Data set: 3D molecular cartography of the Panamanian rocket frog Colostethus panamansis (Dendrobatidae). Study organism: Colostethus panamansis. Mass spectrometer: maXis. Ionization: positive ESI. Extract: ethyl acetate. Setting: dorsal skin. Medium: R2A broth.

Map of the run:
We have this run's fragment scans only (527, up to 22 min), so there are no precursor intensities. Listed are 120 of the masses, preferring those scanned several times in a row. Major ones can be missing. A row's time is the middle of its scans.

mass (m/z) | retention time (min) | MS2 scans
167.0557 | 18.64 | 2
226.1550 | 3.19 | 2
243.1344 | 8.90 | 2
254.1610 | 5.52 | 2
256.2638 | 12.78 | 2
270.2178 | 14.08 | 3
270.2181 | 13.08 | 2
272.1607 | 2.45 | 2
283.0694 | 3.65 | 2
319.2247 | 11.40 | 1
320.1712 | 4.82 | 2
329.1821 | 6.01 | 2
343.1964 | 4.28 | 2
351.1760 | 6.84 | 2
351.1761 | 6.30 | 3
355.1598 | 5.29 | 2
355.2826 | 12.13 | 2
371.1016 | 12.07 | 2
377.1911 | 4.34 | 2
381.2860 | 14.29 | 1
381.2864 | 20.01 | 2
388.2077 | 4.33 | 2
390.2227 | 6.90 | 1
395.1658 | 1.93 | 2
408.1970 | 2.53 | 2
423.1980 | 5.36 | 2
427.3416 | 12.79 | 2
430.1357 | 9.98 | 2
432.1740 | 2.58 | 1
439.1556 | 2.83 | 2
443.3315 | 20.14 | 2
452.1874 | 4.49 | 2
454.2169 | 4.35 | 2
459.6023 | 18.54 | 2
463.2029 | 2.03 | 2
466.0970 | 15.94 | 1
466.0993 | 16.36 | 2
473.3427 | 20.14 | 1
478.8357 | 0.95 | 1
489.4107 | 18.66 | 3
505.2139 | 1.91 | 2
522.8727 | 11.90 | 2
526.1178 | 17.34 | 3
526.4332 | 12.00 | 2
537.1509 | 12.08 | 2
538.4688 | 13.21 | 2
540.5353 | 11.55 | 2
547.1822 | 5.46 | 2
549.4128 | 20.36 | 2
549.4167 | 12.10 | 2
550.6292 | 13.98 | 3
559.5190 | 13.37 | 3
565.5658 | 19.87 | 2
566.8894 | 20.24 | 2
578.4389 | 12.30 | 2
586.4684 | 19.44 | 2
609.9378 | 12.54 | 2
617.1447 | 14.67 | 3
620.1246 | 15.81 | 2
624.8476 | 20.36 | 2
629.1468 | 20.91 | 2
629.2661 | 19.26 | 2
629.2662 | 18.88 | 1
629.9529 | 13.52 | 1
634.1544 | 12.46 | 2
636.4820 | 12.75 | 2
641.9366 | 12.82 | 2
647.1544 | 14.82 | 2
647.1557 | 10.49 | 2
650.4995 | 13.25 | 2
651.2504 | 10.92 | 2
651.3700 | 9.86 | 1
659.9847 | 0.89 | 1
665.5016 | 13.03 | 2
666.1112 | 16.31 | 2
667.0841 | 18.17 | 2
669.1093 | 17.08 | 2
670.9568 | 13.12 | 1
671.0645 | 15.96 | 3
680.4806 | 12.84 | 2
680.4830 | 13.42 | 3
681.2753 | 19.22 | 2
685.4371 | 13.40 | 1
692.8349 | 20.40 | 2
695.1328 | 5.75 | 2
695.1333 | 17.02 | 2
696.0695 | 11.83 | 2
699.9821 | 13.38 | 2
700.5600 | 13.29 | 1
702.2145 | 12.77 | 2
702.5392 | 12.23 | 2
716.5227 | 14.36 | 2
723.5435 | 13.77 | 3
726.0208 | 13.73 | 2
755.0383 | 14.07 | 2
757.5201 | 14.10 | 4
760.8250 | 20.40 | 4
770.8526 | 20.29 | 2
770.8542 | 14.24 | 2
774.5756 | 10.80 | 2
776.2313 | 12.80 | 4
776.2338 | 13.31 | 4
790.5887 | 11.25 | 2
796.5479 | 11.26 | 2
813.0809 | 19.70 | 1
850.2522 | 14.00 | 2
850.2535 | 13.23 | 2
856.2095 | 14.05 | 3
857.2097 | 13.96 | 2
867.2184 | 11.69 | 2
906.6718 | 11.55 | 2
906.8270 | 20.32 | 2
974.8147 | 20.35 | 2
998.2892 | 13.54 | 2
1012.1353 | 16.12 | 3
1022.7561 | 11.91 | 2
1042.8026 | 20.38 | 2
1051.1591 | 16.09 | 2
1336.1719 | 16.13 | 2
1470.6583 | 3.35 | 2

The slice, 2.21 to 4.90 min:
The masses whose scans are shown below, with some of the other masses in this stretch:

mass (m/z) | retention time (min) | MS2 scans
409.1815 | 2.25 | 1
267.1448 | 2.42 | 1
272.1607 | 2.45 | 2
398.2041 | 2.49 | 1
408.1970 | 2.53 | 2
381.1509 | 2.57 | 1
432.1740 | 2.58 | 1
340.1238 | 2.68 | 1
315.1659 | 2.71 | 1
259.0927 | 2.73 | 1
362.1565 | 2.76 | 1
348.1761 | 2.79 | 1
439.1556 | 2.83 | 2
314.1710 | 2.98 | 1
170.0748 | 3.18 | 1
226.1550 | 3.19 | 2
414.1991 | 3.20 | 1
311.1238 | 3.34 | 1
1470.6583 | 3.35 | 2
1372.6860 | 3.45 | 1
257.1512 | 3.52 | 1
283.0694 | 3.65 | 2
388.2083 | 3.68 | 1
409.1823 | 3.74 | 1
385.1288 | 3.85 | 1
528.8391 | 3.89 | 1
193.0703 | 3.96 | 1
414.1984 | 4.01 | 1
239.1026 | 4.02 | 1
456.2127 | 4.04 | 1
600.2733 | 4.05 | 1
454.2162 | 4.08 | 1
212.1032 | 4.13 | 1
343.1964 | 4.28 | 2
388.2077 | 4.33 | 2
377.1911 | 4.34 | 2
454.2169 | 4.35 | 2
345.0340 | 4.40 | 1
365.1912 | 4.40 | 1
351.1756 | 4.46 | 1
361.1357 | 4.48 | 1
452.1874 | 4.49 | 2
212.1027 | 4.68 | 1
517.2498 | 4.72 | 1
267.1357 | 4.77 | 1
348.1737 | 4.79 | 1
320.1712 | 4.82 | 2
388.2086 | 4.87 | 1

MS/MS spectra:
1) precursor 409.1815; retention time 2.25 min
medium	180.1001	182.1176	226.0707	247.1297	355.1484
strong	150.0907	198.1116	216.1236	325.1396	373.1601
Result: C16H29N2O10+; most likely C16H28N2O10 as [M+H]+. No structure assigned. Estimated probability 0.93. Class: Carboxylic acids and derivatives.
Annotated peaks:
  150.0907 C9H12NO+
  180.1001 C10H14NO2+
  182.1176 C10H16NO2+
  198.1116 C10H16NO3+
  216.1236 C10H18NO4+
  247.1297 C10H19N2O5+
  325.1396 C15H21N2O6+
  355.1484 C16H23N2O7+
  373.1601 C16H25N2O8+
Chance of each structure for C16H28N2O10 [M+H]+:
  0.11 N-(1-deoxyfructos-1-yl)-valyl-glutamate, CC(C)C(NCC1(O)OCC(O)C(O)C1O)C(=O)NC(CCC(=O)O)C(=O)O
  0.03 N-(1-deoxyfructos-1-yl)-isoleucyl-aspartate, CCC(C)C(NCC1(O)OCC(O)C(O)C1O)C(=O)NC(CC(=O)O)C(=O)O
  0.03 CC(C)C(NCC(=O)C(O)C(O)C(O)CO)C(=O)NC(CCC(=O)O)C(=O)O (in silico)
  0.83 not listed

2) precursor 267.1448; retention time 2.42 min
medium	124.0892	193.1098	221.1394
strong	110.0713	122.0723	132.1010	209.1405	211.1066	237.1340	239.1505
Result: Candidate ion formulas, none certain: C12H19N4O3+ 0.85. The first would be C12H18N4O3 as [M+H]+. Assuming C12H19N4O3+: assigned ions: 239.1505 C11H19N4O2+, 237.1340 C11H17N4O2+, 211.1066 C10H15N2O3+, 209.1405 C10H17N4O+, 132.1010 C6H14NO2+, 122.0723 C6H8N3+, 110.0713 C5H8N3+. Losses from the precursor: CO to 239.1505, CH2O to 237.1340, CH2O2 to 221.1394.

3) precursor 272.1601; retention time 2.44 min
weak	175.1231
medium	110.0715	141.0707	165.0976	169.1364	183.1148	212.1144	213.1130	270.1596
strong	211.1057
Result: Candidate ion formulas, none certain: C12H22N3O4+ 0.23.

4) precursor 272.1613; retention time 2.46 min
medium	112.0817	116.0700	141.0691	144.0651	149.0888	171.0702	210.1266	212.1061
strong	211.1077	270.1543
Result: By mass alone: 116.0700 C5H10NO2+.

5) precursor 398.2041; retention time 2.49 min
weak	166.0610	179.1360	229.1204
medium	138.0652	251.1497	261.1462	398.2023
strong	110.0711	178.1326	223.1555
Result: Ion formula probably C17H28N5O6+. Estimated probability 0.59.
Annotated peaks:
  110.0711 C5H8N3+
  138.0652 C6H8N3O+
  166.0610 C7H8N3O2+
  178.1326 C10H16N3+
  398.2023 C17H28N5O6+ (precursor)
Chance of each structure for C17H27N5O6 [M+H]+:
  0.11 CC(C)CC(NC(=O)C(N)Cc1cnc[nH]1)C(=O)NC(CCC(=O)O)C(=O)O
  0.10 CCC(C)C(NC(=O)C(N)Cc1cnc[nH]1)C(=O)NC(CCC(=O)O)C(=O)O
  0.06 CC(C)CC(N)C(=O)NC(Cc1cnc[nH]1)C(=O)NC(CCC(=O)O)C(=O)O
  0.04 CCC(C)C(NC(=O)C(Cc1cnc[nH]1)NC(=O)C(N)CCC(=O)O)C(=O)O
  0.03 CCC(C)C(NC(=O)C(N)Cc1cnc[nH]1)C(=O)NC(CC(=O)O)C(=O)OC (in silico)
  0.66 not listed

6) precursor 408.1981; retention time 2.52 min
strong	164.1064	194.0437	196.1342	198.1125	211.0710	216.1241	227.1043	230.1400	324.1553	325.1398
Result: Candidate ion formulas, none certain: C18H35NO5PS+ 0.58. The first would be C18H34NO5PS as [M+H]+. Assuming C18H35NO5PS+: peaks explained: 196.1342 C11H18NO2+, 164.1064 C10H14NO+.

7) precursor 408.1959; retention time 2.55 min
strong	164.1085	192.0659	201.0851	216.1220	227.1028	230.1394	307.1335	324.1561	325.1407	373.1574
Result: Candidate ion formulas, none certain: C20H30N3O4S+ 0.14. Losses from the precursor: H2O + NH3 to 373.1574.

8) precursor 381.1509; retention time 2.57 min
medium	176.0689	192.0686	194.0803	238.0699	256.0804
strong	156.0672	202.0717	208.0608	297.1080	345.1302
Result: Candidate ion formulas, none certain: C15H29N2O5S2+ 0.08. Losses from the precursor: 2 H2O to 345.1302.

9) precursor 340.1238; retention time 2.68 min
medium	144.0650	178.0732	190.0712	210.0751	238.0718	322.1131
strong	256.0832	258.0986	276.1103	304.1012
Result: C12H22NO10+; most likely C12H21NO10 as [M+H]+. No structure assigned. Estimated probability 0.99.
Annotated peaks:
  144.0650 C6H10NO3+
  190.0712 C7H12NO5+
  210.0751 C10H12NO4+
  238.0718 C11H12NO5+
  256.0832 C11H14NO6+
  258.0986 C11H16NO6+
  276.1103 C11H18NO7+
  304.1012 C12H18NO8+
  322.1131 C12H20NO9+

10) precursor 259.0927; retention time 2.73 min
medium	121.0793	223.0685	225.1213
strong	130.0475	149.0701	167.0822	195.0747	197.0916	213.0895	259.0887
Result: Ion formula probably C10H15N2O6+. Estimated probability 0.86. Class: Carboxylic acids and derivatives.
Annotated peaks:
  149.0701 C8H9N2O+
  167.0822 C8H11N2O2+
  195.0747 C9H11N2O3+
  197.0916 C9H13N2O3+
  213.0895 C9H13N2O4+

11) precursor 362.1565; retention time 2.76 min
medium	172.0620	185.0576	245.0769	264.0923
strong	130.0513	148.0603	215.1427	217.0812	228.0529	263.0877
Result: C14H24N3O8+; most likely C14H23N3O8 as [M+H]+. No structure assigned. Estimated probability 0.82.
Annotated peaks:
  130.0513 C5H8NO3+
  148.0603 C5H10NO4+
  172.0620 C7H10NO4+
  217.0812 C8H13N2O5+
  245.0769 C9H13N2O6+
  263.0877 C9H15N2O7+
Chance of each structure for C14H23N3O8 [M+H]+:
  0.20 Val-Asp-Glu, CC(C)C(N)C(=O)NC(CC(=O)O)C(=O)NC(CCC(=O)O)C(=O)O
  0.07 Val-Glu-Asp, CC(C)C(N)C(=O)NC(CCC(=O)O)C(=O)NC(CC(=O)O)C(=O)O
  0.04 CCCC(N)C(=O)NC(CC(=O)O)C(=O)NC(CCC(=O)O)C(=O)O (in silico)
  0.69 not listed

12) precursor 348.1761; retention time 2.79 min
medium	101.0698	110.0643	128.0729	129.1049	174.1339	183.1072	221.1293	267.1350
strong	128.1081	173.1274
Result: By mass alone: 101.0698 C4H9N2O+.

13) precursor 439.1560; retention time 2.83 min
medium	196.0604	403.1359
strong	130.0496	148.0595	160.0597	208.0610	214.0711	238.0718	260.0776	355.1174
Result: Candidate ion formulas, none certain: C16H27N2O12+ 0.36; C15H28N4O9P+ 0.12. Losses from the precursor: 2 H2O to 403.1359.

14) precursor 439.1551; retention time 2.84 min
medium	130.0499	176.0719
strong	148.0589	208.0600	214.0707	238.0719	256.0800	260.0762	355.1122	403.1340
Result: Losses from the precursor: 2 H2O to 403.1340.

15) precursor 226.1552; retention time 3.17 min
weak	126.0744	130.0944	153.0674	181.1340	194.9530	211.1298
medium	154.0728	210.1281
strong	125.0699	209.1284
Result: C11H20N3O2+; most likely C11H19N3O2 as [M+H]+. No structure assigned. Estimated probability 0.87. Class: Carboxylic acids and derivatives.
Annotated peaks:
  125.0699 C6H9N2O+
  153.0674 C7H9N2O2+
  181.1340 C10H17N2O+
  209.1284 C11H17N2O2+
Chance of each structure for C11H19N3O2 [M+H]+:
  0.39 NCCCCC1NC(=O)C2CCCN2C1=O
  0.61 not listed

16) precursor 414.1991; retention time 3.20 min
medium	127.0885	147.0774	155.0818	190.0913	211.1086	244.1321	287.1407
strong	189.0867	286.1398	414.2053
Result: Unassigned.

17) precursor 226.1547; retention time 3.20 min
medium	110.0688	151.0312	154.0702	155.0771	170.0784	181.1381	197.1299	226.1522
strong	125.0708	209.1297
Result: C11H20N3O2+; most likely C11H19N3O2 as [M+H]+. No structure assigned. Estimated probability 0.84. Class: Carboxylic acids and derivatives. A better scan would help confirm this.
Annotated peaks:
  125.0708 C6H9N2O+
  197.1299 C10H17N2O2+
  209.1297 C11H17N2O2+
Chance of each structure for C11H19N3O2 [M+H]+:
  0.35 NCCCCC1NC(=O)C2CCCN2C1=O
  0.65 not listed

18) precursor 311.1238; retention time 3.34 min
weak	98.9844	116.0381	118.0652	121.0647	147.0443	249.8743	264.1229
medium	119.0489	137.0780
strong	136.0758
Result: Tentatively tyrosylglutamic acid, NC(Cc1ccc(O)cc1)C(=O)NC(CCC(=O)O)C(=O)O or a related isomer (C14H18N2O6, [M+H]+). Estimated probability 0.52. Class: Carboxylic acids and derivatives.
Annotated peaks:
  118.0652 C8H8N+
  119.0489 C8H7O+
  121.0647 C8H9O+
  136.0758 C8H10NO+
  147.0443 C9H7O2+
Chance of each structure for C14H18N2O6 [M+H]+:
  0.38 tyrosylglutamic acid, NC(Cc1ccc(O)cc1)C(=O)NC(CCC(=O)O)C(=O)O
  0.62 not listed

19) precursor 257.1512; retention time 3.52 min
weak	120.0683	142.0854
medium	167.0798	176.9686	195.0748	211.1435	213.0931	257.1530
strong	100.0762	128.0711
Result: Candidate ion formulas, none certain: C12H21N2O4+ 0.50. The first would be C12H20N2O4 as [M+H]+. Assuming C12H21N2O4+: fragment formulas: 211.1435 C11H19N2O2+, 195.0748 C9H11N2O3+, 167.0798 C8H11N2O2+, 142.0854 C7H12NO2+, 128.0711 C6H10NO2+, 100.0762 C5H10NO+. Losses from the precursor: CH2O2 to 211.1435.

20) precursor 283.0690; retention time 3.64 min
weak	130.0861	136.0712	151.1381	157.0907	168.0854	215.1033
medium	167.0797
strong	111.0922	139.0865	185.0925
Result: Losses from the precursor: H3PO4 to 185.0925. By mass alone: 111.0922 C6H11N2+.

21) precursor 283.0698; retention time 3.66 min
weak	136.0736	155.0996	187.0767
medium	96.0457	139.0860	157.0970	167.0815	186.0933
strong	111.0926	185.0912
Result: Losses from the precursor: H3PO4 to 185.0912. By mass alone: 111.0926 C6H11N2+.

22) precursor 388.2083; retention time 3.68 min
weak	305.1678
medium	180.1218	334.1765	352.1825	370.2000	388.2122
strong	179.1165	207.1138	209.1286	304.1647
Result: Losses from the precursor: H2O to 370.2000, 3 H2O to 334.1765.

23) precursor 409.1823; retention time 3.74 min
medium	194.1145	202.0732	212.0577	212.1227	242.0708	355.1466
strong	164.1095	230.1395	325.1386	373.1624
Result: Losses from the precursor: 2 H2O to 373.1624.

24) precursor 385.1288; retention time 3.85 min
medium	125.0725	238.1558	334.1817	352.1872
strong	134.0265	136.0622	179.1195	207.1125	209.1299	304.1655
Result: [M+H]+ of C14H20N6O5S, probably S-adenosylhomocysteine, Nc1ncnc2c1ncn2C1OC(CSCCC(N)C(=O)O)C(O)C1O. Estimated probability 0.72.
Annotated peaks:
  125.0725 C6H9N2O+
  134.0265 C4H8NO2S+ (piece *SCCC(N)C(=O)O)
  207.1125 C11H15N2O2+
  238.1558 C12H20N3O2+
Chance of each structure for C14H20N6O5S [M+H]+:
  0.72 S-adenosylhomocysteine, Nc1ncnc2c1ncn2C1OC(CSCCC(N)C(=O)O)C(O)C1O
  0.28 not listed

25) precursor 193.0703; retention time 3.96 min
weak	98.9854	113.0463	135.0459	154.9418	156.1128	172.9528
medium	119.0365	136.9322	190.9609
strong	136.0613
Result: Candidate ion formulas, none certain: C8H9N4O2+ 0.13.

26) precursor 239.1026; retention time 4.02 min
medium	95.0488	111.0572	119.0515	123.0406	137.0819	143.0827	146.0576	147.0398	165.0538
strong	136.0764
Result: Likely Gly-Tyr, NCC(=O)NC(Cc1ccc(O)cc1)C(=O)O or a close isomer (C11H14N2O4, [M+H]+). Estimated probability 0.85. Class: Carboxylic acids and derivatives.
Annotated peaks:
  95.0488 C6H7O+
  111.0572 C5H7N2O+
  123.0406 C2H7N2O4+
  136.0764 C8H10NO+
  143.0827 C6H11N2O2+
  147.0398 C4H7N2O4+
  165.0538 C9H9O3+
Chance of each structure for C11H14N2O4 [M+H]+:
  0.37 Gly-Tyr, NCC(=O)NC(Cc1ccc(O)cc1)C(=O)O
  0.05 3-(4-hydroxyphenyl)-2-(methylcarbamoylamino)propanoic acid, CNC(=O)NC(Cc1ccc(O)cc1)C(=O)O
  0.58 not listed

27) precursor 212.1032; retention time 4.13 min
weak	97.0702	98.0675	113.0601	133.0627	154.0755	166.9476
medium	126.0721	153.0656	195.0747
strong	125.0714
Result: C9H14N3O3+; most likely C9H13N3O3 as [M+H]+. No structure assigned. Estimated probability 0.89. Class: Carboxylic acids and derivatives.
Annotated peaks:
  113.0601 C6H9O2+
  125.0714 C6H9N2O+
  153.0656 C7H9N2O2+
  195.0747 C9H11N2O3+
Chance of each structure for C9H13N3O3 [M+H]+:
  0.06 NC(=O)CC1NC(=O)C2CCCN2C1=O (in silico)
  0.04 2-amino-3-(4,6-dimethyl-2-oxopyrimidin-1-yl)propanoic acid, Cc1cc(C)n(CC(N)C(=O)O)c(=O)n1
  0.90 not listed

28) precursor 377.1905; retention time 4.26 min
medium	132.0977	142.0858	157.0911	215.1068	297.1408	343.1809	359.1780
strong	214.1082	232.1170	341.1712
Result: Candidate ion formulas, none certain: C20H29N2O3S+ 0.31. Losses from the precursor: H2O to 359.1780, 2 H2O to 341.1712.

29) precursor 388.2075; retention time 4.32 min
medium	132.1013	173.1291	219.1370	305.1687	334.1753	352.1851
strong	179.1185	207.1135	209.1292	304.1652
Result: Candidate ion formulas, none certain: C17H30N3O7+ 0.42. Losses from the precursor: 2 H2O to 352.1851, 3 H2O to 334.1753.

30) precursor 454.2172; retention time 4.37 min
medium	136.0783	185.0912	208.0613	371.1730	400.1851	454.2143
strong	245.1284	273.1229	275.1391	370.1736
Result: Losses from the precursor: 3 H2O to 400.1851.

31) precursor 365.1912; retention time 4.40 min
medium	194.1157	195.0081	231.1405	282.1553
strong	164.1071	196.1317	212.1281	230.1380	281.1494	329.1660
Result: Not annotated.

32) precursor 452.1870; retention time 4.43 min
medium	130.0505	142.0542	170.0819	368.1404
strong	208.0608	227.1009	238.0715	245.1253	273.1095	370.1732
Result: Not annotated.

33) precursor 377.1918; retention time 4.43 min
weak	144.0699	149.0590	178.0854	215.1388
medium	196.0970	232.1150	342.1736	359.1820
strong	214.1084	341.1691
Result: Losses from the precursor: H2O to 359.1820, 2 H2O to 341.1691.

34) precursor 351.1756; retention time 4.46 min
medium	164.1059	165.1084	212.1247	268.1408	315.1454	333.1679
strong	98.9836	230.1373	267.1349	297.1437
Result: Losses from the precursor: 3 H2O to 297.1437.

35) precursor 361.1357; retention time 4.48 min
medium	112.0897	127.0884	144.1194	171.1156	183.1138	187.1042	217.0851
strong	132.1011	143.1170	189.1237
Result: By mass alone: 127.0884 C6H11N2O+.

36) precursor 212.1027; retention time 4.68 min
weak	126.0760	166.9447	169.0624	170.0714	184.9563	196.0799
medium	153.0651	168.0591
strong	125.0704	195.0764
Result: C9H14N3O3+; most likely C9H13N3O3 as [M+H]+. No structure assigned. Estimated probability 0.86. Class: Carboxylic acids and derivatives. A better scan would help confirm this.
Annotated peaks:
  125.0704 C6H9N2O+
  153.0651 C7H9N2O2+
  195.0764 C9H11N2O3+
Chance of each structure for C9H13N3O3 [M+H]+:
  0.06 NC(=O)CC1NC(=O)C2CCCN2C1=O (in silico)
  0.04 2-amino-3-(4,6-dimethyl-2-oxopyrimidin-1-yl)propanoic acid, Cc1cc(C)n(CC(N)C(=O)O)c(=O)n1
  0.90 not listed

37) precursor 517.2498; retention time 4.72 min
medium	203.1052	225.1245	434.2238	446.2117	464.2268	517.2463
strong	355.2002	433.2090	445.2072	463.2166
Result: Losses from the precursor: 3 H2O to 463.2166, C6H10O5 to 355.2002.

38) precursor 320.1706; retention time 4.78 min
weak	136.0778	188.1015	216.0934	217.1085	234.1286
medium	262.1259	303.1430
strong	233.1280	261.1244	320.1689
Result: Tentatively N=C(N)NCCCC1NC(=O)C(Cc2ccc(O)cc2)NC1=O or a related isomer (C15H21N5O3, [M+H]+). A better scan would help confirm this. Estimated probability 0.57.
Annotated peaks:
  188.1015 C7H14N3O3+
  217.1085 C11H13N4O+
  233.1280 C13H17N2O2+
  261.1244 C14H17N2O3+
  303.1430 C15H19N4O3+
  320.1689 C15H22N5O3+ (precursor)

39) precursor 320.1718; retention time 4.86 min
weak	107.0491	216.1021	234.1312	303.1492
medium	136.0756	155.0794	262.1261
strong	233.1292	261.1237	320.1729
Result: Tentatively N=C(N)NCCCC1NC(=O)C(Cc2ccc(O)cc2)NC1=O or a related isomer (C15H21N5O3, [M+H]+). Estimated probability 0.67.
Annotated peaks:
  107.0491 C7H7O+
  136.0756 C8H10NO+
  216.1021 C13H14NO2+
  233.1292 C13H17N2O2+
  261.1237 C14H17N2O3+
  320.1729 C15H22N5O3+ (precursor)

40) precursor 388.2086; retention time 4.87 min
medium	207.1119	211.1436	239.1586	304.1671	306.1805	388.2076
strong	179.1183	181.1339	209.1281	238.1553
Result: Candidate ion formulas, none certain: C17H30N3O7+ 0.45.

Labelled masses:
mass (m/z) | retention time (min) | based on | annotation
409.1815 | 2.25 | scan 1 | probably C16H28N2O10 [M+H]+
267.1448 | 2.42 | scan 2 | unassigned
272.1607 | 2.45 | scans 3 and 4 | unassigned
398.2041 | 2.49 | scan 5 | tentatively C17H28N5O6+
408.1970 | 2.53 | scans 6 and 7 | unassigned
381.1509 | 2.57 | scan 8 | unassigned
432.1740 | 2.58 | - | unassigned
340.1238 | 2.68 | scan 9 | probably C12H21NO10 [M+H]+
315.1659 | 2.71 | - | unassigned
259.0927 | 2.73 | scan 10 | tentatively C10H15N2O6+
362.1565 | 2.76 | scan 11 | probably C14H23N3O8 [M+H]+
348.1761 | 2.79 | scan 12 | unassigned
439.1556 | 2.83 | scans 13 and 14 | unassigned
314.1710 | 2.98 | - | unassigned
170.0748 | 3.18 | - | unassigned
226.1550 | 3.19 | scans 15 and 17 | probably C11H19N3O2 [M+H]+
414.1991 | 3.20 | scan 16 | unassigned
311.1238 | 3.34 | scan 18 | tentatively tyrosylglutamic acid or an isomer, C14H18N2O6 [M+H]+
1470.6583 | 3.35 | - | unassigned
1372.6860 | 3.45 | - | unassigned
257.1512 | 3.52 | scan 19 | unassigned
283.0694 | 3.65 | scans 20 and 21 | unassigned
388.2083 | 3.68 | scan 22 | unassigned
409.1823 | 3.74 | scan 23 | unassigned
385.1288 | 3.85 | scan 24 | likely S-adenosylhomocysteine, C14H20N6O5S [M+H]+
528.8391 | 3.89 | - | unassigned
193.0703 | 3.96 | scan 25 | unassigned
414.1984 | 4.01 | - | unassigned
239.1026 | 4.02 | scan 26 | likely Gly-Tyr or an isomer, C11H14N2O4 [M+H]+
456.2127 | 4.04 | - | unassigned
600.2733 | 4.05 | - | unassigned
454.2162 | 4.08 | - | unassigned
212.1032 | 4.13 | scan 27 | probably C9H13N3O3 [M+H]+
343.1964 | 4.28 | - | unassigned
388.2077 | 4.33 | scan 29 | unassigned
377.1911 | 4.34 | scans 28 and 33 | unassigned
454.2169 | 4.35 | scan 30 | unassigned
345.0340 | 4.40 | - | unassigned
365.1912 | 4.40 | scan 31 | unassigned
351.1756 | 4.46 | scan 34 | unassigned
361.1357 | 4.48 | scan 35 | unassigned
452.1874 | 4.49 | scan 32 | unassigned
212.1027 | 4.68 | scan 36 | probably C9H13N3O3 [M+H]+
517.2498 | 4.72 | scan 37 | unassigned
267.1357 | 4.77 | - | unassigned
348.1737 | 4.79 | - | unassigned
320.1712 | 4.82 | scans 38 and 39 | tentatively N=C(N)NCCCC1NC(=O)C(Cc2ccc(O)cc2)NC1=O or an isomer, C15H21N5O3 [M+H]+
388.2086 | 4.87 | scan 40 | unassigned